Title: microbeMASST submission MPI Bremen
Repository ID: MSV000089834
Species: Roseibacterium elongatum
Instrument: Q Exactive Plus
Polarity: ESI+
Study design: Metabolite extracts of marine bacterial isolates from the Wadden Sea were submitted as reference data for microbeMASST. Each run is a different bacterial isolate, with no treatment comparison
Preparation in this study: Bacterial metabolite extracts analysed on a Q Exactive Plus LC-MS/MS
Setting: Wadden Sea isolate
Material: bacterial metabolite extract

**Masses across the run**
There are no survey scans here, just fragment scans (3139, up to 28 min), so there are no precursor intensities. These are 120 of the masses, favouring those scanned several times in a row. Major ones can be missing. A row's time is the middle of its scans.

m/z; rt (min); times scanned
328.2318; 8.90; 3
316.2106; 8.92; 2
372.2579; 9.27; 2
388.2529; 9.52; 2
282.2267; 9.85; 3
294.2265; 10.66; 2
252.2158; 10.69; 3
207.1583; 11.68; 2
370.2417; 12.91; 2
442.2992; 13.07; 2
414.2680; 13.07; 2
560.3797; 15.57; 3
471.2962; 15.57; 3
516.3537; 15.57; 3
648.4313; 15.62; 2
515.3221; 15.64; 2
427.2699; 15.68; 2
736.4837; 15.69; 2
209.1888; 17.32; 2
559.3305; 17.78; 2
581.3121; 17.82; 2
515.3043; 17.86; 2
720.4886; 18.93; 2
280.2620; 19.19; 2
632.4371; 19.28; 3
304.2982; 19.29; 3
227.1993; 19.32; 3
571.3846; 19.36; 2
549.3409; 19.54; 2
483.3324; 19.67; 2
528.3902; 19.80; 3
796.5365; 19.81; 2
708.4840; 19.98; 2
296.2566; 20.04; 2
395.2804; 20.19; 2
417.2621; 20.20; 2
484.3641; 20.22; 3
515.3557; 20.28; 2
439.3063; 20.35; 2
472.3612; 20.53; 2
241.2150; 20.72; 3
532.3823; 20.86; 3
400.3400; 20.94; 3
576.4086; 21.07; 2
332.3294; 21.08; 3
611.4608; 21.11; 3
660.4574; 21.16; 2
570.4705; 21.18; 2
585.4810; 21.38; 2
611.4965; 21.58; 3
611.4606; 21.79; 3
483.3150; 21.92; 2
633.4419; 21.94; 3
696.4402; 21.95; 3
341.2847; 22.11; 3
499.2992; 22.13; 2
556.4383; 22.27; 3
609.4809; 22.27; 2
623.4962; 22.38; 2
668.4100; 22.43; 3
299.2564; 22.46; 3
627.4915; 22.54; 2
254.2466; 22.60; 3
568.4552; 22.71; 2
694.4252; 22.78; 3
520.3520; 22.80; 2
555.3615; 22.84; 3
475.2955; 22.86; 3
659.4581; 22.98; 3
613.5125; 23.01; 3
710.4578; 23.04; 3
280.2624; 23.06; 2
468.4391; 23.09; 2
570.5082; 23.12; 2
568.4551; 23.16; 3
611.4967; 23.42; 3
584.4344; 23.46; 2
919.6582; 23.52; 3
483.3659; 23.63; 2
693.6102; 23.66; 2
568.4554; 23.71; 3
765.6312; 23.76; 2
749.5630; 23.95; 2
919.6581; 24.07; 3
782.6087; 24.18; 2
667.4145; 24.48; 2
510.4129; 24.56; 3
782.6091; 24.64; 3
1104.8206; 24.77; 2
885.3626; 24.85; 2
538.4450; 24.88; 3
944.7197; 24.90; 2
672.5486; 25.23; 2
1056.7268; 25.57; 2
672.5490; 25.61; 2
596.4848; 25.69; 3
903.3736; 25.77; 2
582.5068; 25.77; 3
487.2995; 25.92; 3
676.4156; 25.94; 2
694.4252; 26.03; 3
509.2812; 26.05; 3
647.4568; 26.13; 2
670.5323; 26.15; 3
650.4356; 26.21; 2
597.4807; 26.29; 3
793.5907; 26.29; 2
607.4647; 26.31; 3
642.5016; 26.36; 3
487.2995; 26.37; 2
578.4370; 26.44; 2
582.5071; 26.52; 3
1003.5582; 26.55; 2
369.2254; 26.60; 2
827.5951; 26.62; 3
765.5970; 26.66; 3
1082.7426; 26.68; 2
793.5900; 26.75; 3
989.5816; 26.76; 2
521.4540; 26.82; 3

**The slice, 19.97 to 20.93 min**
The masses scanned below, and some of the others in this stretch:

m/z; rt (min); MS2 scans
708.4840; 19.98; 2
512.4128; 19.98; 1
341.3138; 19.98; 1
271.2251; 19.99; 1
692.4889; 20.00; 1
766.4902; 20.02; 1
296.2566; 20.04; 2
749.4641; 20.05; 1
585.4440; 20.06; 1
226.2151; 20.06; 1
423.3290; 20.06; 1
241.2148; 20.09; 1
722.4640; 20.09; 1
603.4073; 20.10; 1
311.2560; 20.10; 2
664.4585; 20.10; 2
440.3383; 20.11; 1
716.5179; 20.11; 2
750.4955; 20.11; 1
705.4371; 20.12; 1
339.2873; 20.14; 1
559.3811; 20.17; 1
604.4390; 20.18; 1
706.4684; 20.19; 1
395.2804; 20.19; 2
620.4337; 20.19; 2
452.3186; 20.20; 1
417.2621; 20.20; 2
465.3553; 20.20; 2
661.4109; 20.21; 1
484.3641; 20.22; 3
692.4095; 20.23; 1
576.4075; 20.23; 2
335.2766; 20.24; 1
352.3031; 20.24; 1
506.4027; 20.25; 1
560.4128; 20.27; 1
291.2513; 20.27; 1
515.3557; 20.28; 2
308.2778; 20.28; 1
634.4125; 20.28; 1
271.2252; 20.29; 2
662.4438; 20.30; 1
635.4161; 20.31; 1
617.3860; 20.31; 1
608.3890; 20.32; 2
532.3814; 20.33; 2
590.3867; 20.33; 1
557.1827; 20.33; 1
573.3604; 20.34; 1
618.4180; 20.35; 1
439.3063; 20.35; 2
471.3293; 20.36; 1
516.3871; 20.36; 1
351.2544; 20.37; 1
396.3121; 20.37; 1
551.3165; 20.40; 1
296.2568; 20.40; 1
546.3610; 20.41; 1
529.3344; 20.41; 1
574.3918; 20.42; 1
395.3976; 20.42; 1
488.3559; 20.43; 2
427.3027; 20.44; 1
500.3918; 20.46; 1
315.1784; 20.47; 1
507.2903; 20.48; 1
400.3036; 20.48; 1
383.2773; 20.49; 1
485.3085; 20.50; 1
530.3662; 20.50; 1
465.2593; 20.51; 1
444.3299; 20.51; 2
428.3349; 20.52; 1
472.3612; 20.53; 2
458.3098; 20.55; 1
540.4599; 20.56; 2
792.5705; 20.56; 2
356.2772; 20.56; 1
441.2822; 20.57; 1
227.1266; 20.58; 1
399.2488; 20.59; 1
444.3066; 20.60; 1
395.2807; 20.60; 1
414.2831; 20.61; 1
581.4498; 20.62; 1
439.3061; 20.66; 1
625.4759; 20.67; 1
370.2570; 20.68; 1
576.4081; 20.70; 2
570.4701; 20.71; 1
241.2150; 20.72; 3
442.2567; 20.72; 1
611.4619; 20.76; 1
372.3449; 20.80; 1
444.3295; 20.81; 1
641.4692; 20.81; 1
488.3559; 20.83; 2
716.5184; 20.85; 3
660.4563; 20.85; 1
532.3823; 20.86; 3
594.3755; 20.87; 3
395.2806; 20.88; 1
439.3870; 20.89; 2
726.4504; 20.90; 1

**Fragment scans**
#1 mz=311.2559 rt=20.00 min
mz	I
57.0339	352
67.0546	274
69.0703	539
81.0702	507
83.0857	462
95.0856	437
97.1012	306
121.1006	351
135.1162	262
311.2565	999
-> A weak lead: MG 16:1, C19H36O4, [M+H-H2O]+.
Annotated peaks: 57.0339 = C3H5O+ | 67.0546 = C5H7+ | 69.0703 = C5H9+ | 81.0702 = C6H9+ | 83.0857 = C6H11+ | 95.0856 = C7H11+ | 97.1012 = C7H13+ | 121.1006 = C9H13+ (C10H22O3 lost) | 135.1162 = C10H15+ (C9H20O3 lost) | 311.2565 = C19H35O3+ precursor

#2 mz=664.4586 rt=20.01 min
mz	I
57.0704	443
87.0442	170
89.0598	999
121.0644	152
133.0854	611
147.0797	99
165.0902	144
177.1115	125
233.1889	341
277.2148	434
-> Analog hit: Nonoxynol-9 | CCCCCCCCCc1ccc(OCCOCCOCCOCCOCCOCCOCCOCCOCCO)cc1 | [M+NH4]+ | delta +30.0106 | +CH2O. 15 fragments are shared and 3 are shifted. Ion C34H66NO11+, neutral C34H62O11. The formula is firmer than the structure.
Annotated peaks: 57.0704 = C4H9+ | 87.0442 = C4H7O2+ | 89.0598 = C4H9O2+ | 121.0644 = C8H9O+ | 133.0854 = C6H13O3+ | 147.0797 = C10H11O+ | 165.0902 = C10H13O2+ | 177.1115 = C8H17O4+ | 277.2148 = C18H29O2+

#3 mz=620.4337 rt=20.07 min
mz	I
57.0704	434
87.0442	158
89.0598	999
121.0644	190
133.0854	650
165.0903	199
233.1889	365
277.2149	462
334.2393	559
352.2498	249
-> C32H62NO10+; most likely C32H58O10 as [M+NH4]+. No structure assigned.
Structure candidates for C32H58O10 [M+NH4]+, most likely first: Igepal CA, CC(C)(C)CC(C)(C)c1ccc(OCCOCCOCCOCCOCCOCCOCCOCCOCCO)cc1 (48%) | CCCCCCCCc1ccc(OCCOCCOCCOCCOCCOCCOCCOCCOCCO)cc1 (10%) | none of these (42%)
Annotated peaks: 57.0704 = C4H9+ | 87.0442 = C4H7O2+ | 89.0598 = C4H9O2+ | 121.0644 = C8H9O+ | 133.0854 = C6H13O3+ | 165.0903 = C10H13O2+ | 233.1889 = C16H25O+ | 277.2149 = C18H29O2+

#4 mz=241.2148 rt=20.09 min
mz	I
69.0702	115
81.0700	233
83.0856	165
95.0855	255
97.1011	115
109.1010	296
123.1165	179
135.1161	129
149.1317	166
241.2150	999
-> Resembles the [M+H]+ spectrum of FA 18:1 (m/z 283.2632); the precursor differs by -C3H6. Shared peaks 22, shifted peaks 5. Likely C15H28O2, observed as [M+H]+. Probably C3H6 fewer (shorter chain); the site is not known. The scaffold is a hypothesis.
Annotated peaks: 69.0702 = C5H9+ (C10H20O2 lost) | 81.0700 = C6H9+ (C9H20O2 lost) | 83.0856 = C6H11+ (C9H18O2 lost) | 95.0855 = C7H11+ (C8H18O2 lost) | 97.1011 = C7H13+ (C8H16O2 lost) | 109.1010 = C8H13+ (C7H16O2 lost) | 241.2150 = C15H29O2+ precursor

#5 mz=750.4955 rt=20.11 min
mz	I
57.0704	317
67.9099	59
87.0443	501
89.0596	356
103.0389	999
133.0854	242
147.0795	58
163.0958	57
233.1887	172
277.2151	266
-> C38H72NO13+; most likely C38H68O13 as [M+NH4]+. No structure assigned.
Annotated peaks: 57.0704 = C4H9+ | 87.0443 = C4H7O2+ | 89.0596 = C4H9O2+ | 103.0389 = C4H7O3+ | 133.0854 = C6H13O3+ | 147.0795 = C10H11O+ | 163.0958 = C7H15O4+ | 277.2151 = C18H29O2+

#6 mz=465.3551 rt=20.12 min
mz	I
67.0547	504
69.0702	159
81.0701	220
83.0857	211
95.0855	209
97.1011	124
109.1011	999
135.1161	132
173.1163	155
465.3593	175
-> Level 4: C28H49O5+.
Annotated peaks: 67.0547 = C5H7+ | 69.0702 = C5H9+ | 81.0701 = C6H9+ | 83.0857 = C6H11+ | 95.0855 = C7H11+ | 97.1011 = C7H13+ | 109.1011 = C8H13+ | 135.1161 = C10H15+ | 173.1163 = C9H17O3+ | 465.3593 = C28H49O5+ precursor

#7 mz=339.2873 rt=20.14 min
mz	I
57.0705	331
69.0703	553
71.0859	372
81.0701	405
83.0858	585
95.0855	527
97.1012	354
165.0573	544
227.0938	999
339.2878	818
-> Ion formula C21H39O3+; adduct and structure open. Likely class: Glycerolipids.
Annotated peaks: 57.0705 = C4H9+ | 69.0703 = C5H9+ | 71.0859 = C5H11+ | 81.0701 = C6H9+ | 83.0858 = C6H11+ | 95.0855 = C7H11+ | 97.1012 = C7H13+ | 339.2878 = C21H39O3+ precursor

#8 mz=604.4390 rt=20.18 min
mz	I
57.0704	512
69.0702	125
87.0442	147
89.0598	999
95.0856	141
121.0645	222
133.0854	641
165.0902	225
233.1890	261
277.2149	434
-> C32H62NO9+; most likely C32H58O9 as [M+NH4]+. No structure assigned.
Structure candidates for C32H58O9 [M+NH4]+, most likely first: CCOCCOCCOCCOCCOCCOCCOCCOCCOc1ccc(C(C)(C)CC(C)(C)C)cc1 (in silico) (18%) | none of these (82%)
Annotated peaks: 57.0704 = C4H9+ | 69.0702 = C5H9+ | 87.0442 = C4H7O2+ | 95.0856 = C7H11+ | 121.0645 = C8H9O+ | 165.0902 = C10H13O2+ | 233.1890 = C16H25O+ | 277.2149 = C18H29O2+

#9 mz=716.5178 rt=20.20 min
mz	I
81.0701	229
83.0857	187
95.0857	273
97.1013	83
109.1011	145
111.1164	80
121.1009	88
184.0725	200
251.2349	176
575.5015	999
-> Ion formula C39H75NO8P+; adduct and structure open. Likely class: Glycerophospholipids.
Annotated peaks: 81.0701 = C6H9+ | 83.0857 = C6H11+ | 95.0857 = C7H11+ | 97.1013 = C7H13+ | 109.1011 = C8H13+ | 111.1164 = C8H15+ | 121.1009 = C9H13+ | 184.0725 = C5H15NO4P+ | 575.5015 = C37H67O4+ (C2H8NO4P lost)

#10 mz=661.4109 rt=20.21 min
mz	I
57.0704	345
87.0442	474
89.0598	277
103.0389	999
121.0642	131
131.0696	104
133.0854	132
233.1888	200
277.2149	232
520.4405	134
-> C34H61O12+; most likely C34H60O12 as [M+H]+. No structure assigned. Likely class: Benzene and substituted derivatives.
Structure candidates for C34H60O12 [M+H]+, most likely first: CC(C)(C)CC(C)(C)c1ccc(OCCOCCOCCOCCOCCOCCOCCOCCOCCOCC(=O)O)cc1 (in silico) (16%) | CCCCCCCCc1ccc(OCCOCCOCCOCCOCCOCCOCCOCCOCCOCC(=O)O)cc1 (15%) | none of these (69%)
Annotated peaks: 57.0704 = C4H9+ | 87.0442 = C4H7O2+ | 89.0598 = C4H9O2+ | 103.0389 = C4H7O3+ | 121.0642 = C8H9O+ | 131.0696 = C6H11O3+ | 133.0854 = C6H13O3+ | 233.1888 = C16H25O+ | 277.2149 = C18H29O2+

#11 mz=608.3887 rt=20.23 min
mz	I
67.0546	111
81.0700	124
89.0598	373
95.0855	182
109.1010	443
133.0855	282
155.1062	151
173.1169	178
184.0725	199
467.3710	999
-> Ion formula C30H59NO9P+; adduct and structure open. Likely class: Glycerophospholipids.
Annotated peaks: 67.0546 = C5H7+ | 81.0700 = C6H9+ | 89.0598 = C4H9O2+ | 95.0855 = C7H11+ | 109.1010 = C8H13+ | 133.0855 = C6H13O3+ | 155.1062 = C9H15O2+ | 173.1169 = C9H17O3+ | 184.0725 = C5H15NO4P+ | 467.3710 = C28H51O5+ (C2H8NO4P lost)

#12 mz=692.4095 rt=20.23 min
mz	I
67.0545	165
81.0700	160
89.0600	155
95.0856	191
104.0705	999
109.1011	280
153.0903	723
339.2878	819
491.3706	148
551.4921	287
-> Tentative formulas, best first: C34H63NO11P+, score 0.35. Small ions: 109.1011 C8H13+, 104.0705 C4H10NO2+, 95.0856 C7H11+, 89.0600 C4H9O2+, 81.0700 C6H9+, 67.0545 C5H7+. Possible markers: 89.0600 (polyethylene glycol unit).

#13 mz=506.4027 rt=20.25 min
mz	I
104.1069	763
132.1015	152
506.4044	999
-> Tentative formulas, best first: C27H56NO7+, score 0.82. Small ions: 132.1015 C6H14NO2+, 104.1069 C5H14NO+. Possible markers: 104.1069 (choline).

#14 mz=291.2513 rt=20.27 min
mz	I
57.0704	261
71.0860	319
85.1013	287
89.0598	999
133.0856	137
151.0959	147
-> [M+H]+ of C16H34O4; a weak lead is 2-[2-(2-decoxyethoxy)ethoxy]ethanol, CCCCCCCCCCOCCOCCOCCO or something close to it.
Annotated peaks: 57.0704 = C4H9+ | 71.0860 = C5H11+ | 85.1013 = C6H13+ | 151.0959 = C6H15O4+ (C10H20 lost)

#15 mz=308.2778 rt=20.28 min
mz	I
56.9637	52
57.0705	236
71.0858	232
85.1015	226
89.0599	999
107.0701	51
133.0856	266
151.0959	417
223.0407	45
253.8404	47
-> Elutes with scan 14, and together they fit one molecule, C16H34O4, as [M+H]+ there and [M+NH4]+ here. That would make the ion C16H38NO4+.
Structure candidates for C16H34O4 [M+NH4]+, most likely first: 2-[2-(2-decoxyethoxy)ethoxy]ethanol, CCCCCCCCCCOCCOCCOCCO (49%) | 2-[2-[2-(8-methylnonoxy)ethoxy]ethoxy]ethanol, CC(C)CCCCCCCOCCOCCOCCO (14%) | 2-[2-[2-(3-methylnonoxy)ethoxy]ethoxy]ethanol, CCCCCCC(C)CCOCCOCCOCCO (6%) | 2-[2-[2-(7-methylnonoxy)ethoxy]ethoxy]ethanol, CCC(C)CCCCCCOCCOCCOCCO (4%) | none of these (27%)
Annotated peaks: 57.0705 = C4H9+ | 71.0858 = C5H11+ | 85.1015 = C6H13+ | 107.0701 = C4H11O3+ | 151.0959 = C6H15O4+ (C10H23N lost)

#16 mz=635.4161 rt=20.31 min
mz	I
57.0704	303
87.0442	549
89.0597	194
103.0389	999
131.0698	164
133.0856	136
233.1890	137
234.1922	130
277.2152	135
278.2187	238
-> C32H60NO11+; most likely C32H56O11 as [M+NH4]+. No structure assigned. What was isolated is the M+1 isotope of that ion.

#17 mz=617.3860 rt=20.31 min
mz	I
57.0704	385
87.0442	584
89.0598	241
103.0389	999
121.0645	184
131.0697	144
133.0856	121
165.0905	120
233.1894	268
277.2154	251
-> Ion formula C32H57O11+; adduct and structure open. Likely class: Benzene and substituted derivatives.
Annotated peaks: 57.0704 = C4H9+ | 87.0442 = C4H7O2+ | 89.0598 = C4H9O2+ | 103.0389 = C4H7O3+ | 121.0645 = C8H9O+ | 131.0697 = C6H11O3+ | 133.0856 = C6H13O3+ | 165.0905 = C10H13O2+ | 233.1894 = C16H25O+ | 277.2154 = C18H29O2+

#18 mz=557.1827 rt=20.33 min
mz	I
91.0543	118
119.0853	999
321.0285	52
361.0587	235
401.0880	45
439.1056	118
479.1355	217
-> Small ions: 119.0853 C9H11+, 91.0543 C7H7+.

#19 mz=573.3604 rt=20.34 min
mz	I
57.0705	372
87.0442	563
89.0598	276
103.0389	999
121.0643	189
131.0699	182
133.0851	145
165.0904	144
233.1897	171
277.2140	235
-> Ion formula C30H53O10+; adduct and structure open.
Annotated peaks: 57.0705 = C4H9+ | 87.0442 = C4H7O2+ | 89.0598 = C4H9O2+ | 103.0389 = C4H7O3+ | 121.0643 = C8H9O+ | 131.0699 = C6H11O3+ | 133.0851 = C6H13O3+ | 165.0904 = C10H13O2+ | 233.1897 = C16H25O+

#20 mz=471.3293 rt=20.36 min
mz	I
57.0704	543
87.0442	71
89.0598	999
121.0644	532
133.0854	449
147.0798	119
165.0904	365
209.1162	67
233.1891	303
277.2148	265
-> Likely CC(C)(C)CC(C)(C)c1ccc(OCCOCCOCCOCCOCCOCCO)cc1 (C26H46O7, [M+H]+). Likely class: Benzene and substituted derivatives.
Structure candidates for C26H46O7 [M+H]+, most likely first: CC(C)(C)CC(C)(C)c1ccc(OCCOCCOCCOCCOCCOCCO)cc1 (77%) | none of these (23%)
Annotated peaks: 57.0704 = C4H9+ | 87.0442 = C4H7O2+ | 121.0644 = C8H9O+ | 147.0798 = C10H11O+ | 165.0904 = C10H13O2+ | 209.1162 = C12H17O3+ | 233.1891 = C16H25O+ | 277.2148 = C18H29O2+ (C8H18O5 lost)

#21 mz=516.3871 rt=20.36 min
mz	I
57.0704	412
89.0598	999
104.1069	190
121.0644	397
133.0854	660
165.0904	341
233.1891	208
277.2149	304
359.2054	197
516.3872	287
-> C28H54NO7+; most likely C28H50O7 as [M+NH4]+. No structure assigned. Likely class: Benzene and substituted derivatives.
Structure candidates for C28H50O7 [M+NH4]+, most likely first: CCOCCOCCOCCOCCOCCOCCOc1ccc(C(C)(C)CC(C)(C)C)cc1 (in silico) (16%) | none of these (84%)
Annotated peaks: 57.0704 = C4H9+ | 121.0644 = C8H9O+ | 165.0904 = C10H13O2+ | 233.1891 = C16H25O+ | 277.2149 = C18H29O2+ | 359.2054 = C18H31O7+ (C10H23N lost) | 516.3872 = C28H54NO7+ precursor

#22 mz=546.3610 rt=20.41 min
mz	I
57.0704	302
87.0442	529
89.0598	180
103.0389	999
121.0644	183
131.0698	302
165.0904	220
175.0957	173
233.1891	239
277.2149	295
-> C28H52NO9+; most likely C28H48O9 as [M+NH4]+. No structure assigned. Likely class: Benzene and substituted derivatives.
Structure candidates for C28H48O9 [M+NH4]+, most likely first: CC(C)(C)CC(C)(C)c1ccc(OCCOCCOCCOCCOCCOCCOCC(=O)O)cc1 (in silico) (22%) | CCCCCCCCc1ccc(OCCOCCOCCOCCOCCOCCOCC(=O)O)cc1 (6%) | none of these (72%)
Annotated peaks: 57.0704 = C4H9+ | 87.0442 = C4H7O2+ | 89.0598 = C4H9O2+ | 103.0389 = C4H7O3+ | 121.0644 = C8H9O+ | 131.0698 = C6H11O3+ | 165.0904 = C10H13O2+ | 175.0957 = C8H15O4+ | 233.1891 = C16H25O+ | 277.2149 = C18H29O2+

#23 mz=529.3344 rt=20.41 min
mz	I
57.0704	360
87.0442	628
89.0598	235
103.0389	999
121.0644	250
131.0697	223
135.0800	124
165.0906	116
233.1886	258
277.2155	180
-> Appears at about the same time as scan 22, and together they fit one molecule, C28H48O9, as [M+NH4]+ there and [M+H]+ here. The ion is then C28H49O9+.
Annotated peaks: 57.0704 = C4H9+ | 87.0442 = C4H7O2+ | 89.0598 = C4H9O2+ | 103.0389 = C4H7O3+ | 121.0644 = C8H9O+ | 131.0697 = C6H11O3+ | 135.0800 = C9H11O+ | 165.0906 = C10H13O2+ | 277.2155 = C18H29O2+

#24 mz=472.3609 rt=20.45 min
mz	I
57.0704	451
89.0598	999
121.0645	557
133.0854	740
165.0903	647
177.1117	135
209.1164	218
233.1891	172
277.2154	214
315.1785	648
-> C26H50NO6+; most likely C26H46O6 as [M+NH4]+. No structure assigned. Likely class: Benzene and substituted derivatives.
Structure candidates for C26H46O6 [M+NH4]+, most likely first: CCOCCOCCOCCOCCOCCOc1ccc(C(C)(C)CC(C)(C)C)cc1 (50%) | none of these (50%)
Annotated peaks: 57.0704 = C4H9+ | 121.0645 = C8H9O+ | 165.0903 = C10H13O2+ | 209.1164 = C12H17O3+ | 233.1891 = C16H25O+

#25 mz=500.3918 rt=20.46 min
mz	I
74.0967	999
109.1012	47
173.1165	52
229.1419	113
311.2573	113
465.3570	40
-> Tentative formulas, best first: C28H54NO6+, score 0.77. If C28H54NO6+: fragment formulas: 465.3570 C28H49O5+, 311.2573 C19H35O3+, 173.1165 C9H17O3+, 109.1012 C8H13+, 74.0967 C4H12N+.

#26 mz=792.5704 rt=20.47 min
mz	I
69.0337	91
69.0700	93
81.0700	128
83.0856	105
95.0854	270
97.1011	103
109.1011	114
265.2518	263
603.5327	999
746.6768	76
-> [M+NH4]+ of PG 36:2, C42H79O10P (rule-based lipid annotation).
Annotated peaks: 69.0337 = C4H5O+ | 69.0700 = C5H9+ | 81.0700 = C6H9+ | 83.0856 = C6H11+ | 95.0854 = C7H11+ | 97.1011 = C7H13+ | 109.1011 = C8H13+ | 265.2518 = C18H33O+ | 603.5327 = C39H71O4+

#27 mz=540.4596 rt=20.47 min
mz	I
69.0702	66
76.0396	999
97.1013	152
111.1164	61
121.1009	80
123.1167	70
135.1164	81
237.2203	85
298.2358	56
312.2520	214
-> [M+H]+ of C32H61NO5; a weak lead is CC(C)CCCCCCCCCCCC(=O)OC(CCCCCCCCCC(C)C)CC(=O)NCC(=O)O or something close to it. Likely class: Carboxylic acids and derivatives.
Structure candidates for C32H61NO5 [M+H]+, most likely first: CC(C)CCCCCCCCCCCC(=O)OC(CCCCCCCCCC(C)C)CC(=O)NCC(=O)O (13%) | 2-(8-pentadecanoyloxypentadecanoylamino)acetic acid, CCCCCCCCCCCCCCC(=O)OC(CCCCCCC)CCCCCCC(=O)NCC(=O)O (8%) | 2-(8-tetradecanoyloxyhexadecanoylamino)acetic acid, CCCCCCCCCCCCCC(=O)OC(CCCCCCCC)CCCCCCC(=O)NCC(=O)O (5%) | CC(C)CCCCCCCCCCC(=O)OC(CCCCCCCCCCC(C)C)CC(=O)NCC(=O)O (4%) | none of these (70%)
Annotated peaks: 69.0702 = C5H9+ | 76.0396 = C2H6NO2+ | 97.1013 = C7H13+ | 111.1164 = C8H15+ | 121.1009 = C9H13+ | 135.1164 = C10H15+ | 237.2203 = C16H29O+ | 312.2520 = C18H34NO3+

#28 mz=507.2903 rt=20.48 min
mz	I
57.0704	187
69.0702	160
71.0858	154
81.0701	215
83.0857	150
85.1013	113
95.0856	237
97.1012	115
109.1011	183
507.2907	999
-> Best ion formula, uncertain: C26H44NaO8+.
Annotated peaks: 57.0704 = C4H9+ | 69.0702 = C5H9+ | 71.0858 = C5H11+ | 81.0701 = C6H9+ | 83.0857 = C6H11+ | 85.1013 = C6H13+ | 95.0856 = C7H11+ | 97.1012 = C7H13+ | 109.1011 = C8H13+ | 507.2907 = C26H44NaO8+ precursor

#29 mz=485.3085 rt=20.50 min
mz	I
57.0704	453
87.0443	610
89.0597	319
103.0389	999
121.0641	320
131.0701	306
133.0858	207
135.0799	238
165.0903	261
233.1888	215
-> [M+H]+ of C26H44O8; a weak lead is CCCCCCCCc1ccc(OCCOCCOCCOCCOCCOCC(=O)O)cc1 or something close to it.
Annotated peaks: 57.0704 = C4H9+ | 87.0443 = C4H7O2+ | 89.0597 = C4H9O2+ | 103.0389 = C4H7O3+ | 121.0641 = C8H9O+ | 131.0701 = C6H11O3+ | 133.0858 = C6H13O3+ | 135.0799 = C9H11O+ | 165.0903 = C10H13O2+ | 233.1888 = C16H25O+

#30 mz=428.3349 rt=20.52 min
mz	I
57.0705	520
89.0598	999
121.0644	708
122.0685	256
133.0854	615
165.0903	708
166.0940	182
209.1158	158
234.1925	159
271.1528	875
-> C24H46NO5+; most likely C24H42O5 as [M+NH4]+. No structure assigned. Likely class: Benzene and substituted derivatives.
Structure candidates for C24H42O5 [M+NH4]+, most likely first: CCOCCOCCOCCOCCOc1ccc(C(C)(C)CC(C)(C)C)cc1 (16%) | none of these (84%)
Annotated peaks: 57.0705 = C4H9+ | 121.0644 = C8H9O+ | 165.0903 = C10H13O2+ | 271.1528 = C14H23O5+ (C10H23N lost)

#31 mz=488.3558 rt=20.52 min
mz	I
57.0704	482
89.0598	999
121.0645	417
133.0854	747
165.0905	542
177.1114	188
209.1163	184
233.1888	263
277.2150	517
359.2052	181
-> Elutes with scan 20, and together they fit one molecule, C26H46O7, as [M+H]+ there and [M+NH4]+ here. Likely CC(C)(C)CC(C)(C)c1ccc(OCCOCCOCCOCCOCCOCCO)cc1 (C26H46O7, [M+NH4]+). Likely class: Benzene and substituted derivatives.
Structure candidates for C26H46O7 [M+NH4]+, most likely first: CC(C)(C)CC(C)(C)c1ccc(OCCOCCOCCOCCOCCOCCO)cc1 (77%) | none of these (23%)
Annotated peaks: 57.0704 = C4H9+ | 121.0645 = C8H9O+ | 165.0905 = C10H13O2+ | 209.1163 = C12H17O3+ | 233.1888 = C16H25O+ | 359.2052 = C18H31O7+ (C8H19N lost)

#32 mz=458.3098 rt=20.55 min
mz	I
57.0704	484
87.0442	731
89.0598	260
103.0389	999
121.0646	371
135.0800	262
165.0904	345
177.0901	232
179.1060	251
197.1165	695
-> C24H44NO7+; most likely C24H40O7 as [M+NH4]+. No structure assigned.
Structure candidates for C24H40O7 [M+NH4]+, most likely first: CC(C)(C)CC(C)(C)c1ccc(OCCOCCOCCOCCOCC(=O)O)cc1 (in silico) (12%) | CCCCCC(C)(C)c1ccc(OCCOCCOCCOCCOCC(=O)O)cc1 (10%) | none of these (78%)
Annotated peaks: 57.0704 = C4H9+ | 87.0442 = C4H7O2+ | 103.0389 = C4H7O3+ | 121.0646 = C8H9O+ | 135.0800 = C9H11O+ | 165.0904 = C10H13O2+ | 177.0901 = C11H13O2+ | 179.1060 = C11H15O2+ | 197.1165 = C11H17O3+

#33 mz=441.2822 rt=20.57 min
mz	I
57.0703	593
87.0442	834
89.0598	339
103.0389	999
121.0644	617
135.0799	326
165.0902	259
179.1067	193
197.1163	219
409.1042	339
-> Comes out with scan 32, and the two masses fit one molecule, C24H40O7, as [M+NH4]+ there and [M+H]+ here. [M+H]+ of C24H40O7; a weak lead is CCCCCCCCc1ccc(OCCOCCOCCOCCOCC(=O)O)cc1 or something close to it.
Structure candidates for C24H40O7 [M+H]+, most likely first: CCCCCCCCc1ccc(OCCOCCOCCOCCOCC(=O)O)cc1 (29%) | CCCCCC(C)(C)c1ccc(OCCOCCOCCOCCOCC(=O)O)cc1 (4%) | CC(C)(C)CC(C)(C)c1ccc(OCCOCCOCCOCCOCC(=O)O)cc1 (in silico) (3%) | none of these (64%)
Annotated peaks: 57.0703 = C4H9+ | 87.0442 = C4H7O2+ | 103.0389 = C4H7O3+ | 121.0644 = C8H9O+ | 135.0799 = C9H11O+ | 165.0902 = C10H13O2+ | 179.1067 = C11H15O2+ | 197.1163 = C11H17O3+

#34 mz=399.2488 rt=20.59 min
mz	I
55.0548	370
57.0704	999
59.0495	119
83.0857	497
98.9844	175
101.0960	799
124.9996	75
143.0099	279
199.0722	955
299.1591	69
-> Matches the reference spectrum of Tri(butoxyethyl)phosphate. Formula C18H39O7P, ion [M+H]+, structure CCCCOCCOP(=O)(OCCOCCCC)OCCOCCCC.
Annotated peaks: 55.0548 = C4H7+ | 57.0704 = C4H9+ | 59.0495 = C3H7O+ | 83.0857 = C6H11+ | 98.9844 = H4O4P+ | 101.0960 = C6H13O+ | 124.9996 = C2H6O4P+ | 143.0099 = C2H8O5P+ | 199.0722 = C6H16O5P+

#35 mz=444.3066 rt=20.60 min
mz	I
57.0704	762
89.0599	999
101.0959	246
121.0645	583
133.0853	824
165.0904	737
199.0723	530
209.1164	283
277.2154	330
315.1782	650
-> Small ions: 121.0645 C8H9O+, 101.0959 C6H13O+, 89.0599 C4H9O2+, 57.0704 C4H9+. Possible markers: 89.0599 (polyethylene glycol unit).

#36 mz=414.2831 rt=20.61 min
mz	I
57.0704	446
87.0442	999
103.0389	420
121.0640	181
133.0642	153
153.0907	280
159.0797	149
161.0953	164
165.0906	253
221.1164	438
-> C22H40NO6+; most likely C22H36O6 as [M+NH4]+. No structure assigned.
Structure candidates for C22H36O6 [M+NH4]+, most likely first: CC(C)(C)CC(C)(C)c1ccc(OCCOCCOCCOCC(=O)O)cc1 (in silico) (11%) | 2-[2-[2-[2-(4-octylphenoxy)ethoxy]ethoxy]ethoxy]acetic acid, CCCCCCCCc1ccc(OCCOCCOCCOCC(=O)O)cc1 (8%) | CCCCCC(C)(C)c1ccc(OCCOCCOCCOCC(=O)O)cc1 (5%) | none of these (76%)
Annotated peaks: 57.0704 = C4H9+ | 87.0442 = C4H7O2+ | 103.0389 = C4H7O3+ | 121.0640 = C8H9O+ | 133.0642 = C9H9O+ | 153.0907 = C9H13O2+ | 159.0797 = C11H11O+ | 161.0953 = C11H13O+ | 165.0906 = C10H13O2+ | 221.1164 = C13H17O3+

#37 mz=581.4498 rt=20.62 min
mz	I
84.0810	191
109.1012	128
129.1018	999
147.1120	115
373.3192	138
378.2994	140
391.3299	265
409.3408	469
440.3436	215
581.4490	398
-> Best ion formula, uncertain: C33H61N2O6+. Likely class: Carboxylic acids and derivatives.
Annotated peaks: 84.0810 = C5H10N+ | 109.1012 = C8H13+ | 129.1018 = C6H13N2O+ | 147.1120 = C6H15N2O2+ | 378.2994 = C23H40NO3+ | 391.3299 = C24H43N2O2+ (C9H18O4 lost) | 409.3408 = C24H45N2O3+ (C9H16O3 lost) | 581.4490 = C33H61N2O6+ precursor

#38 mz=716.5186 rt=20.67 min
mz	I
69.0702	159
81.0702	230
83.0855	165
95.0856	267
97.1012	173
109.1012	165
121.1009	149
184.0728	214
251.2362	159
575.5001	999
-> Ion formula C39H75NO8P+; adduct and structure open. Likely class: Glycerophospholipids.
Annotated peaks: 69.0702 = C5H9+ | 81.0702 = C6H9+ | 83.0855 = C6H11+ | 95.0856 = C7H11+ | 97.1012 = C7H13+ | 109.1012 = C8H13+ | 121.1009 = C9H13+ | 184.0728 = C5H15NO4P+ | 251.2362 = C17H31O+

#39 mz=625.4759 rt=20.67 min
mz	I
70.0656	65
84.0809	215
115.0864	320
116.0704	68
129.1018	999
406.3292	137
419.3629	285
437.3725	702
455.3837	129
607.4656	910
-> C35H65N2O7+; most likely C35H64N2O7 as [M+H]+. No structure assigned. Likely class: Carboxylic acids and derivatives. A better scan would help confirm this.
Structure candidates for C35H64N2O7 [M+H]+, most likely first: CCCCCC=CCCCCCCCC(=O)OC(CCCCCCC)CCCCCCC(=O)NCC(=O)NC(CO)C(=O)O (6%) | CCCCC=CCCCCCCCC(=O)OC(CCCCCCCC)CCCCCCC(=O)NCC(=O)NC(CO)C(=O)O (5%) | none of these (89%)
Annotated peaks: 70.0656 = C4H8N+ | 84.0809 = C5H10N+ | 115.0864 = C5H11N2O+ | 116.0704 = C5H10NO2+ | 129.1018 = C6H13N2O+ | 419.3629 = C26H47N2O2+ | 437.3725 = C26H49N2O3+ (C9H16O4 lost) | 455.3837 = C26H51N2O4+ (C9H14O3 lost) | 607.4656 = C35H63N2O6+ (H2O lost)

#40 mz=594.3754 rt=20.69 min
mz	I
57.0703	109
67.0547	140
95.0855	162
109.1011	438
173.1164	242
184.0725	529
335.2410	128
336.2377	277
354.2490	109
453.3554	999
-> Best ion formula, uncertain: C29H57NO9P+.
Annotated peaks: 57.0703 = C4H9+ | 67.0547 = C5H7+ | 95.0855 = C7H11+ | 109.1011 = C8H13+ | 173.1164 = C9H17O3+ | 184.0725 = C5H15NO4P+ | 336.2377 = C16H34NO6+ | 453.3554 = C27H49O5+ (C2H8NO4P lost)

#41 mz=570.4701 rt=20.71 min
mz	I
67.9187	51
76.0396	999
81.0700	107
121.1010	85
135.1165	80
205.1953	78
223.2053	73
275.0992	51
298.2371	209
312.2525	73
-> C33H64NO6+; most likely C33H63NO6 as [M+H]+. No structure assigned. Likely class: Carboxylic acids and derivatives.
Structure candidates for C33H63NO6 [M+H]+, most likely first: CC(C)CCCCCCCCCCC(CC(=O)NCC(=O)O)OC(=O)CC(O)CCCCCCCCCC(C)C (in silico) (20%) | none of these (80%)
Annotated peaks: 76.0396 = C2H6NO2+ | 81.0700 = C6H9+ | 121.1010 = C9H13+ | 135.1165 = C10H15+ | 205.1953 = C15H25+ | 223.2053 = C15H27O+ | 298.2371 = C17H32NO3+ | 312.2525 = C18H34NO3+

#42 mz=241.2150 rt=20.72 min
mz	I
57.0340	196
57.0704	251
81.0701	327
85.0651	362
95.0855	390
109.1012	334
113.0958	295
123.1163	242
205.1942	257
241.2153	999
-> Ion formula C15H29O2+; adduct and structure open.
Annotated peaks: 57.0340 = C3H5O+ (C12H24O lost) | 57.0704 = C4H9+ (C11H20O2 lost) | 81.0701 = C6H9+ (C9H20O2 lost) | 85.0651 = C5H9O+ (C10H20O lost) | 95.0855 = C7H11+ (C8H18O2 lost) | 109.1012 = C8H13+ (C7H16O2 lost) | 113.0958 = C7H13O+ (C8H16O lost) | 205.1942 = C15H25+ (2 H2O lost) | 241.2153 = C15H29O2+ precursor

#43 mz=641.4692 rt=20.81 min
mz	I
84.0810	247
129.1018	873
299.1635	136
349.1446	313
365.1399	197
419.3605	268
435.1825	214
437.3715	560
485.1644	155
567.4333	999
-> Small ions: 129.1018 C6H13N2O+, 84.0810 C5H10N+. Possible markers: 84.0810 (lysine or pipecolate immonium).

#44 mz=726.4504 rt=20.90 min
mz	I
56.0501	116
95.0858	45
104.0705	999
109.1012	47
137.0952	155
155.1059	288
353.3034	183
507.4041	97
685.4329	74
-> Tentative formulas, best first: C37H64N3O11+, score 0.13. Small ions: 104.0705 C4H10NO2+, 56.0501 C3H6N+.

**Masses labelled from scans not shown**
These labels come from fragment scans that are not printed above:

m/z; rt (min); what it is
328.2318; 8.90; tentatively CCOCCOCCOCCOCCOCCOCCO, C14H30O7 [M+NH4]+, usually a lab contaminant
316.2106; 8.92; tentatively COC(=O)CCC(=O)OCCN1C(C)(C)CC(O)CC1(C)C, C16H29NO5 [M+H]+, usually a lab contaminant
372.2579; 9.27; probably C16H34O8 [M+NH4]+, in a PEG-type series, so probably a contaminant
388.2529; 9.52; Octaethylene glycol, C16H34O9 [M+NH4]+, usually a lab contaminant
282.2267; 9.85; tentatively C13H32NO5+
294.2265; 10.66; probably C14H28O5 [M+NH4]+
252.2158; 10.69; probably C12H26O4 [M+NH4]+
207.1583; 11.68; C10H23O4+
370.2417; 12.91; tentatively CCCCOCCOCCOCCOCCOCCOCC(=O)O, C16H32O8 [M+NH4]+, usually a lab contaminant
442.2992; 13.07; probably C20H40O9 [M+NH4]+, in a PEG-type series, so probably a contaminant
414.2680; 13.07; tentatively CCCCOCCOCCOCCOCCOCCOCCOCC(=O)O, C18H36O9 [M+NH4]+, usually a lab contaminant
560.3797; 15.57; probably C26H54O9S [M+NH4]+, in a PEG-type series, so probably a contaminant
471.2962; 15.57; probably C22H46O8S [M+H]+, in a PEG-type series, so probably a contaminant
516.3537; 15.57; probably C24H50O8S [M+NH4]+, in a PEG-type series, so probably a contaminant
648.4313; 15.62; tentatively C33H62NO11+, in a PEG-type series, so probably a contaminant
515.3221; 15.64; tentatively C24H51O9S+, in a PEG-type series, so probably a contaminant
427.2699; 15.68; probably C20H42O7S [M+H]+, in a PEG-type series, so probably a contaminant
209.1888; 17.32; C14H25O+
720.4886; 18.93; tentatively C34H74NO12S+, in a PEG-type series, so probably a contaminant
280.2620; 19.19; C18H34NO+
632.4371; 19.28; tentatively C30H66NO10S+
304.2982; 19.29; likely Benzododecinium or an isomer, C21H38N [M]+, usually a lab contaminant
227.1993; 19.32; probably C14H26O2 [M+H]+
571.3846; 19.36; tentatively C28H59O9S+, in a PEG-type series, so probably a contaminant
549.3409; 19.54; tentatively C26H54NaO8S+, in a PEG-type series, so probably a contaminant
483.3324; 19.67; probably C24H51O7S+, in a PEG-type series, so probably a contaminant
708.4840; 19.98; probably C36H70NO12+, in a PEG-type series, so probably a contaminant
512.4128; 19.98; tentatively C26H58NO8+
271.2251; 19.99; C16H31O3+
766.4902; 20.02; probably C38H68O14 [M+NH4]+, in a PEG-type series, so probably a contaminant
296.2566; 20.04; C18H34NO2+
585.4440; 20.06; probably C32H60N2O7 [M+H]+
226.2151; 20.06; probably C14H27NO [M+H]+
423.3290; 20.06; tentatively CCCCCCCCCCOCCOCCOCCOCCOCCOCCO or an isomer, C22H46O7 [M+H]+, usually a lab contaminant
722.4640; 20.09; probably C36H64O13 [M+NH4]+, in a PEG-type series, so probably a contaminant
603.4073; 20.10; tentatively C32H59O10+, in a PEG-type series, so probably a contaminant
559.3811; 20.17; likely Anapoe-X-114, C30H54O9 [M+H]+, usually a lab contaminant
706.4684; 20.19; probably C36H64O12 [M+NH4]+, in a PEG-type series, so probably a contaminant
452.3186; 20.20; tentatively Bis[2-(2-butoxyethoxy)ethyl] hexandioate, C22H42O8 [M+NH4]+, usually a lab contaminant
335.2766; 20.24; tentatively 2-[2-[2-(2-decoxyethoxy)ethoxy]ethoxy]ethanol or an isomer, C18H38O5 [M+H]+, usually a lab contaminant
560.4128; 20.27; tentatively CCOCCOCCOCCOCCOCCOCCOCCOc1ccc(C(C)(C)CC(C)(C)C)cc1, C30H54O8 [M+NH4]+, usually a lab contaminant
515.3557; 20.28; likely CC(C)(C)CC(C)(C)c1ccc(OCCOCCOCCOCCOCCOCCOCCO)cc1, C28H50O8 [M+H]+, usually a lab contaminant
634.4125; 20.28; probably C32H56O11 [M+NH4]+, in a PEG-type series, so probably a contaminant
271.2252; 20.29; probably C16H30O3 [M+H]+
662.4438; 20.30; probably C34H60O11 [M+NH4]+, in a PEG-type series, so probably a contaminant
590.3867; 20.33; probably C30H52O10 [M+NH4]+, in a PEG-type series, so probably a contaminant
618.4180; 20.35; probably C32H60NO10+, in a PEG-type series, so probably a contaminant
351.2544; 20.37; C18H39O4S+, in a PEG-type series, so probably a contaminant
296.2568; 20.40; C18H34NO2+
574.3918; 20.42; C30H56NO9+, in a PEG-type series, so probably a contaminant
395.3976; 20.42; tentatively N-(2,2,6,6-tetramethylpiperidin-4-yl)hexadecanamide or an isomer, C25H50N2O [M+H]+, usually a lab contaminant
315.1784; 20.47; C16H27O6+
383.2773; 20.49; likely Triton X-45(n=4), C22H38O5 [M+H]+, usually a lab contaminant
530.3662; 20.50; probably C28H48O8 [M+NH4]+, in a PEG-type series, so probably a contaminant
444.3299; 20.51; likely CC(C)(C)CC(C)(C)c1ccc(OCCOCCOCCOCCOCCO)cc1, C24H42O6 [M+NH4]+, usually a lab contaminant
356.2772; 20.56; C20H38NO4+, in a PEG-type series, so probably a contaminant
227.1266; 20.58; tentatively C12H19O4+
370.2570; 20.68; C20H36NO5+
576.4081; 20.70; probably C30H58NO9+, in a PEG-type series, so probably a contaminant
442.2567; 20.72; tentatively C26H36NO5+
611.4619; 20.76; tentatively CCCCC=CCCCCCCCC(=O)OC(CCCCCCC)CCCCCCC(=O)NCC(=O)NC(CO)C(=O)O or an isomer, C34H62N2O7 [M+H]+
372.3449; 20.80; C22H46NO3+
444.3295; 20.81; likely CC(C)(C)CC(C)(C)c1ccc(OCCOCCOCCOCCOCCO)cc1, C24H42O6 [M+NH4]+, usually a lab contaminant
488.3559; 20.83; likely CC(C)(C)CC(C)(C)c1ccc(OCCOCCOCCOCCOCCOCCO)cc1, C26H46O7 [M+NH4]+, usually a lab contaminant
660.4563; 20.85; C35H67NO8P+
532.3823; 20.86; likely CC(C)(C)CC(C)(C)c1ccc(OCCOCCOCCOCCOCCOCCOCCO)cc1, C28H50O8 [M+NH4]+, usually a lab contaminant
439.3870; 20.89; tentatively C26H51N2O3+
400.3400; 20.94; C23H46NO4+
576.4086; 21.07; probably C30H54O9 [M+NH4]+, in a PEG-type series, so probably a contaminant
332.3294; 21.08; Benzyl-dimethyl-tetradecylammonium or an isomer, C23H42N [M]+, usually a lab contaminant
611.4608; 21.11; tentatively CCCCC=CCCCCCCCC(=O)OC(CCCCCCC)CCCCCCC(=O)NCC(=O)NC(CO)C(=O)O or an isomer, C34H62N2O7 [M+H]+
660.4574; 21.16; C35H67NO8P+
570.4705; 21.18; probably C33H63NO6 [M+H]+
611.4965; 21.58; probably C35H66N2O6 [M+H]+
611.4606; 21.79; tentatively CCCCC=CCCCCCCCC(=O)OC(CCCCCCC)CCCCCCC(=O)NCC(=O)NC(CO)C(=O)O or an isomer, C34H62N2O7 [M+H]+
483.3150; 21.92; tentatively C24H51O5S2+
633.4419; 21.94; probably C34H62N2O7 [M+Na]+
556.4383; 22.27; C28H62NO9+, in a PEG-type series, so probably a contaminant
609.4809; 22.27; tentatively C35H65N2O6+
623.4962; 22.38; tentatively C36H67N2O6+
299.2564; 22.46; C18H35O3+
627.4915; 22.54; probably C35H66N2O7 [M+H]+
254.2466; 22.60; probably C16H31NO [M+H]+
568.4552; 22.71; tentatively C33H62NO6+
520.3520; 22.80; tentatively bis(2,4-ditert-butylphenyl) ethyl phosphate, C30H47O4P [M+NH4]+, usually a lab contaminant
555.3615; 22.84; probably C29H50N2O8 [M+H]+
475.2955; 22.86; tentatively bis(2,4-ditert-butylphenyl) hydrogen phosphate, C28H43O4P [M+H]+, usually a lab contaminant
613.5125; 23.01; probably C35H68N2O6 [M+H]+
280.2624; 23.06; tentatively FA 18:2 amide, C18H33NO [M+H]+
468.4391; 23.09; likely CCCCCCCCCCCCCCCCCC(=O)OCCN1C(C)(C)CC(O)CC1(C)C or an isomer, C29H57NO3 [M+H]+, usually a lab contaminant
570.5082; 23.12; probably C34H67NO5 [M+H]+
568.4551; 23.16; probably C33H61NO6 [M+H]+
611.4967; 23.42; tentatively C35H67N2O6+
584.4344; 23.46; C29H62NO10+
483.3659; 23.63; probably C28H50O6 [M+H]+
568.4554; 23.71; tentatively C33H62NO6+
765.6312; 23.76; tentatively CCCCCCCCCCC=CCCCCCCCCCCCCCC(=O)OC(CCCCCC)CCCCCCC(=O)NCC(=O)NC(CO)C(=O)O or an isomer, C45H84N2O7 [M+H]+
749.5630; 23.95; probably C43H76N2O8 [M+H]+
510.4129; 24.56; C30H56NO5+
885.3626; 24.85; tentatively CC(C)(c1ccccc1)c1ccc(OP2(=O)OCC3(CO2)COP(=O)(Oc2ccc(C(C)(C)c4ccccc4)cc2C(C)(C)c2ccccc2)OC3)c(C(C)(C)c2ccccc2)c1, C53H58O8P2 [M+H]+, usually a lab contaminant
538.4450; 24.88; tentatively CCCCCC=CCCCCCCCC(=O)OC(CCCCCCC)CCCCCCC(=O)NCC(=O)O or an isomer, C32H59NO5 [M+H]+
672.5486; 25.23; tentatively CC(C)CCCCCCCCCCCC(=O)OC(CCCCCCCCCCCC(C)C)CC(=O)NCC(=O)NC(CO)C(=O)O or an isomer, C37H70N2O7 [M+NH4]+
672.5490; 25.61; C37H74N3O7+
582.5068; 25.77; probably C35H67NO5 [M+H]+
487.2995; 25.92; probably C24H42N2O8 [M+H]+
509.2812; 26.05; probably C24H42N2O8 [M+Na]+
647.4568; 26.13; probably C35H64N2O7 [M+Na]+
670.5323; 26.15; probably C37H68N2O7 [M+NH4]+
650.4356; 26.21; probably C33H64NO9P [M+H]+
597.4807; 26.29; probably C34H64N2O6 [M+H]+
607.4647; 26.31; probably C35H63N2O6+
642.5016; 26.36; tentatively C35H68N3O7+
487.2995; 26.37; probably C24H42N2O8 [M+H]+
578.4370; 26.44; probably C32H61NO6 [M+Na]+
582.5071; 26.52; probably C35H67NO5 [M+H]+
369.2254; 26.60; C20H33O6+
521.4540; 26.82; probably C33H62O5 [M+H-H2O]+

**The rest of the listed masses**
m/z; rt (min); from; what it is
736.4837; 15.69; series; likely an ethoxylated polymer, one of a series 44.026 Da apart in neutral mass
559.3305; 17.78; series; likely an ethoxylated polymer, one of a series 44.026 Da apart in neutral mass
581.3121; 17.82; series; likely an ethoxylated polymer, one of a series 44.026 Da apart in neutral mass
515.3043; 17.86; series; likely an ethoxylated polymer, one of a series 44.026 Da apart in neutral mass
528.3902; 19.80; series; likely an ethoxylated polymer, one of a series 44.026 Da apart in neutral mass
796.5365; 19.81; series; likely an ethoxylated polymer, one of a series 44.026 Da apart in neutral mass
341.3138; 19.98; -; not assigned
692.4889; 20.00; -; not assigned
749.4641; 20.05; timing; probably [M+H]+ of the molecule that gives 766.4902 (C38H68O14), in a PEG-type series, so probably a contaminant
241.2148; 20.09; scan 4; probably C15H28O2 [M+H]+
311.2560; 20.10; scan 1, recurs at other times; tentatively MG 16:1, C19H36O4 [M+H-H2O]+ (perhaps background, or a peak's tail)
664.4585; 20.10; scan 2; probably C34H62O11 [M+NH4]+, in a PEG-type series, so probably a contaminant
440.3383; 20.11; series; likely an ethoxylated polymer, one of a series 44.026 Da apart in neutral mass
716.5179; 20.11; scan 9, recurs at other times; C39H75NO8P+ (perhaps background, or a peak's tail)
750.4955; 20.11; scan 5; probably C38H68O13 [M+NH4]+, in a PEG-type series, so probably a contaminant
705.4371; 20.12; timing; probably [M+H]+ of the molecule that gives 722.4640 (C36H64O13), in a PEG-type series, so probably a contaminant
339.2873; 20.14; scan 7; C21H39O3+
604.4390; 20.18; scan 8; probably C32H58O9 [M+NH4]+, in a PEG-type series, so probably a contaminant
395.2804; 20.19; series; likely an ethoxylated polymer, one of a series 44.026 Da apart in neutral mass
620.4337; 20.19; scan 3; probably C32H58O10 [M+NH4]+, in a PEG-type series, so probably a contaminant
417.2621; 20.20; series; likely an ethoxylated polymer, one of a series 44.026 Da apart in neutral mass
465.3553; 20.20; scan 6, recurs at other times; C28H49O5+ (perhaps background, or a peak's tail)
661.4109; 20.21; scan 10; probably C34H60O12 [M+H]+, in a PEG-type series, so probably a contaminant
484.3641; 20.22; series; likely an ethoxylated polymer, one of a series 44.026 Da apart in neutral mass
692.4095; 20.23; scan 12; not assigned
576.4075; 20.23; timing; probably [M+NH4]+ of the molecule that gives 559.3811 (likely Anapoe-X-114), usually a lab contaminant
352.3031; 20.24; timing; probably [M+NH4]+ of the molecule that gives 335.2766 (C18H38O5), usually a lab contaminant
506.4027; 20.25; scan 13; not assigned
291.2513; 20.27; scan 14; tentatively 2-[2-(2-decoxyethoxy)ethoxy]ethanol or an isomer, C16H34O4 [M+H]+, usually a lab contaminant
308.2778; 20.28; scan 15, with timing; probably [M+NH4]+ of the molecule that gives 291.2513 (tentatively 2-[2-(2-decoxyethoxy)ethoxy]ethanol or an isomer), usually a lab contaminant
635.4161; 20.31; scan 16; perhaps an isotope peak of C32H60NO11+
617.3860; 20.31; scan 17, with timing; probably [M+H]+ of the molecule that gives 634.4125 (C32H56O11), in a PEG-type series, so probably a contaminant
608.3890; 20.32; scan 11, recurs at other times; C30H59NO9P+ (perhaps background, or a peak's tail)
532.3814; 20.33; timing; probably [M+NH4]+ of the molecule that gives 515.3557 (C28H50O8), usually a lab contaminant
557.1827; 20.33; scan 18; not assigned
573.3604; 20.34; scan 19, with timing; probably [M+H]+ of the molecule that gives 590.3867 (C30H52O10), in a PEG-type series, so probably a contaminant
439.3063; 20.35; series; likely an ethoxylated polymer, one of a series 44.026 Da apart in neutral mass
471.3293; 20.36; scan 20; likely CC(C)(C)CC(C)(C)c1ccc(OCCOCCOCCOCCOCCOCCO)cc1, C26H46O7 [M+H]+, usually a lab contaminant
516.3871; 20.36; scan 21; probably C28H50O7 [M+NH4]+, in a PEG-type series, so probably a contaminant
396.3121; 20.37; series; likely an ethoxylated polymer, one of a series 44.026 Da apart in neutral mass
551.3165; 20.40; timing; probably [M+Na]+ of the molecule that gives 546.3610 (C28H48O9), in a PEG-type series, so probably a contaminant
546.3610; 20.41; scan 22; probably C28H48O9 [M+NH4]+, in a PEG-type series, so probably a contaminant
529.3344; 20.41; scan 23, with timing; probably [M+H]+ of the molecule that gives 546.3610 (C28H48O9), in a PEG-type series, so probably a contaminant
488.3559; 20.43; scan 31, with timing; probably [M+NH4]+ of the molecule that gives 471.3293 (C26H46O7), usually a lab contaminant
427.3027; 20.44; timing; probably [M+H]+ of the molecule that gives 444.3299 (likely CC(C)(C)CC(C)(C)c1ccc(OCCOCCOCCOCCOCCO)cc1), usually a lab contaminant
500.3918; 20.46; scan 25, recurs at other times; not assigned (perhaps background, or a peak's tail)
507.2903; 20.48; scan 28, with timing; probably [M+Na]+ of the molecule that gives 485.3085 (tentatively CCCCCCCCc1ccc(OCCOCCOCCOCCOCCOCC(=O)O)cc1 or an isomer), usually a lab contaminant
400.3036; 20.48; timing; probably [M+NH4]+ of the molecule that gives 383.2773 (likely Triton X-45(n=4)), usually a lab contaminant
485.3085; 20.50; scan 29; tentatively CCCCCCCCc1ccc(OCCOCCOCCOCCOCCOCC(=O)O)cc1 or an isomer, C26H44O8 [M+H]+, usually a lab contaminant
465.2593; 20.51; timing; probably [M+K]+ of the molecule that gives 444.3299 (likely CC(C)(C)CC(C)(C)c1ccc(OCCOCCOCCOCCOCCO)cc1), usually a lab contaminant
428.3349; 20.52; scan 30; probably C24H42O5 [M+NH4]+, in a PEG-type series, so probably a contaminant
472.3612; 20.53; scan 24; probably C26H46O6 [M+NH4]+, in a PEG-type series, so probably a contaminant
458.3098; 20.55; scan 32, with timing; probably [M+NH4]+ of the molecule that gives 441.2822 (tentatively CCCCCCCCc1ccc(OCCOCCOCCOCCOCC(=O)O)cc1 or an isomer), usually a lab contaminant
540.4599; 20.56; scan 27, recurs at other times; tentatively CC(C)CCCCCCCCCCCC(=O)OC(CCCCCCCCCC(C)C)CC(=O)NCC(=O)O or an isomer, C32H61NO5 [M+H]+ (perhaps background, or a peak's tail)
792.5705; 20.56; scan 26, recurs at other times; PG 36:2 or its isomer BMP, C42H79O10P [M+NH4]+ (perhaps background, or a peak's tail)
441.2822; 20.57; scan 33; tentatively CCCCCCCCc1ccc(OCCOCCOCCOCCOCC(=O)O)cc1 or an isomer, C24H40O7 [M+H]+, usually a lab contaminant
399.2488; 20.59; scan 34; putatively Tri(butoxyethyl)phosphate, C18H39O7P [M+H]+, usually a lab contaminant
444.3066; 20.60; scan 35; not assigned
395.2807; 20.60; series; likely an ethoxylated polymer, one of a series 44.026 Da apart in neutral mass
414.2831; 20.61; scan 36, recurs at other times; probably C22H36O6 [M+NH4]+ (perhaps background, or a peak's tail)
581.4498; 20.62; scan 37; tentatively C33H61N2O6+
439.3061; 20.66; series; likely an ethoxylated polymer, one of a series 44.026 Da apart in neutral mass
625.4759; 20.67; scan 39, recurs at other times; probably C35H64N2O7 [M+H]+ (perhaps background, or a peak's tail)
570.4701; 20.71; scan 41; probably C33H63NO6 [M+H]+
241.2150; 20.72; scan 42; C15H29O2+
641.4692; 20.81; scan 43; not assigned
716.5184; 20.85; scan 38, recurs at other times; C39H75NO8P+ (perhaps background, or a peak's tail)
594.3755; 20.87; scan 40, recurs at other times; tentatively C29H57NO9P+ (perhaps background, or a peak's tail)
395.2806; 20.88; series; likely an ethoxylated polymer, one of a series 44.026 Da apart in neutral mass
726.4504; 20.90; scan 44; not assigned
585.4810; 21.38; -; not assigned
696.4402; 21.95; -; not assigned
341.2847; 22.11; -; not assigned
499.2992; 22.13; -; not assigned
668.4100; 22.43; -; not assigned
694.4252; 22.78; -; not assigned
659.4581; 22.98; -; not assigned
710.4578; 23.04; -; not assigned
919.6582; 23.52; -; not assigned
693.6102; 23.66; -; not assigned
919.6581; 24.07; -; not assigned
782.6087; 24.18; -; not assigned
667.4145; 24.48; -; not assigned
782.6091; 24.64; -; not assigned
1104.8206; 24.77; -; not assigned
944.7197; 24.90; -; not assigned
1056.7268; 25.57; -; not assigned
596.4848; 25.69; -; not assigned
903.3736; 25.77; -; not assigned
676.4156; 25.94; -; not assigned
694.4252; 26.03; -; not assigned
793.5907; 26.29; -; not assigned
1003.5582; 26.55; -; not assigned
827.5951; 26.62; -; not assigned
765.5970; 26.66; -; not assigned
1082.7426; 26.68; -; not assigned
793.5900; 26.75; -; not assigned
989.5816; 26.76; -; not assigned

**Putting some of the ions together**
- At 20.02 min, 2 masses probably come from one molecule, C38H68O14, in a PEG-type series, so probably a contaminant: 766.4902 [M+NH4]+ and 749.4641 [M+H]+.
- At 20.09 min, 2 masses probably come from one molecule, C36H64O13, in a PEG-type series, so probably a contaminant: 722.4640 [M+NH4]+ and 705.4371 [M+H]+.
- At 20.17 min, 2 masses probably come from one molecule, likely Anapoe-X-114 (C30H54O9), usually a lab contaminant: 559.3811 [M+H]+ and 576.4075 [M+NH4]+.
- At 20.24 min, 2 masses probably come from one molecule, tentatively 2-[2-[2-(2-decoxyethoxy)ethoxy]ethoxy]ethanol or an isomer (C18H38O5), usually a lab contaminant: 335.2766 [M+H]+ and 352.3031 [M+NH4]+.
- At 20.27 min, 2 masses probably come from one molecule, tentatively 2-[2-(2-decoxyethoxy)ethoxy]ethanol or an isomer (C16H34O4), usually a lab contaminant: 291.2513 [M+H]+ and 308.2778 [M+NH4]+.
- At 20.28 min, 2 masses probably come from one molecule, likely CC(C)(C)CC(C)(C)c1ccc(OCCOCCOCCOCCOCCOCCOCCO)cc1 (C28H50O8), usually a lab contaminant: 515.3557 [M+H]+ and 532.3814 [M+NH4]+.
- At 20.28 min, 2 masses probably come from one molecule, C32H56O11, in a PEG-type series, so probably a contaminant: 634.4125 [M+NH4]+ and 617.3860 [M+H]+.
- At 20.33 min, 2 masses probably come from one molecule, C30H52O10, in a PEG-type series, so probably a contaminant: 590.3867 [M+NH4]+ and 573.3604 [M+H]+.
- At 20.36 min, 2 masses probably come from one molecule, likely CC(C)(C)CC(C)(C)c1ccc(OCCOCCOCCOCCOCCOCCO)cc1 (C26H46O7), usually a lab contaminant: 471.3293 [M+H]+ and 488.3559 [M+NH4]+.
- At 20.41 min, 3 masses probably come from one molecule, C28H48O9, in a PEG-type series, so probably a contaminant: 546.3610 [M+NH4]+, 529.3344 [M+H]+ and 551.3165 [M+Na]+.
- At 20.49 min, 2 masses probably come from one molecule, likely Triton X-45(n=4) (C22H38O5), usually a lab contaminant: 383.2773 [M+H]+ and 400.3036 [M+NH4]+.
- At 20.50 min, 2 masses probably come from one molecule, tentatively CCCCCCCCc1ccc(OCCOCCOCCOCCOCCOCC(=O)O)cc1 or an isomer (C26H44O8), usually a lab contaminant: 485.3085 [M+H]+ and 507.2903 [M+Na]+.
- At 20.51 min, 3 masses probably come from one molecule, likely CC(C)(C)CC(C)(C)c1ccc(OCCOCCOCCOCCOCCO)cc1 (C24H42O6), usually a lab contaminant: 444.3299 [M+NH4]+, 427.3027 [M+H]+ and 465.2593 [M+K]+.
- At 20.57 min, 2 masses probably come from one molecule, tentatively CCCCCCCCc1ccc(OCCOCCOCCOCCOCC(=O)O)cc1 or an isomer (C24H40O7), usually a lab contaminant: 441.2822 [M+H]+ and 458.3098 [M+NH4]+.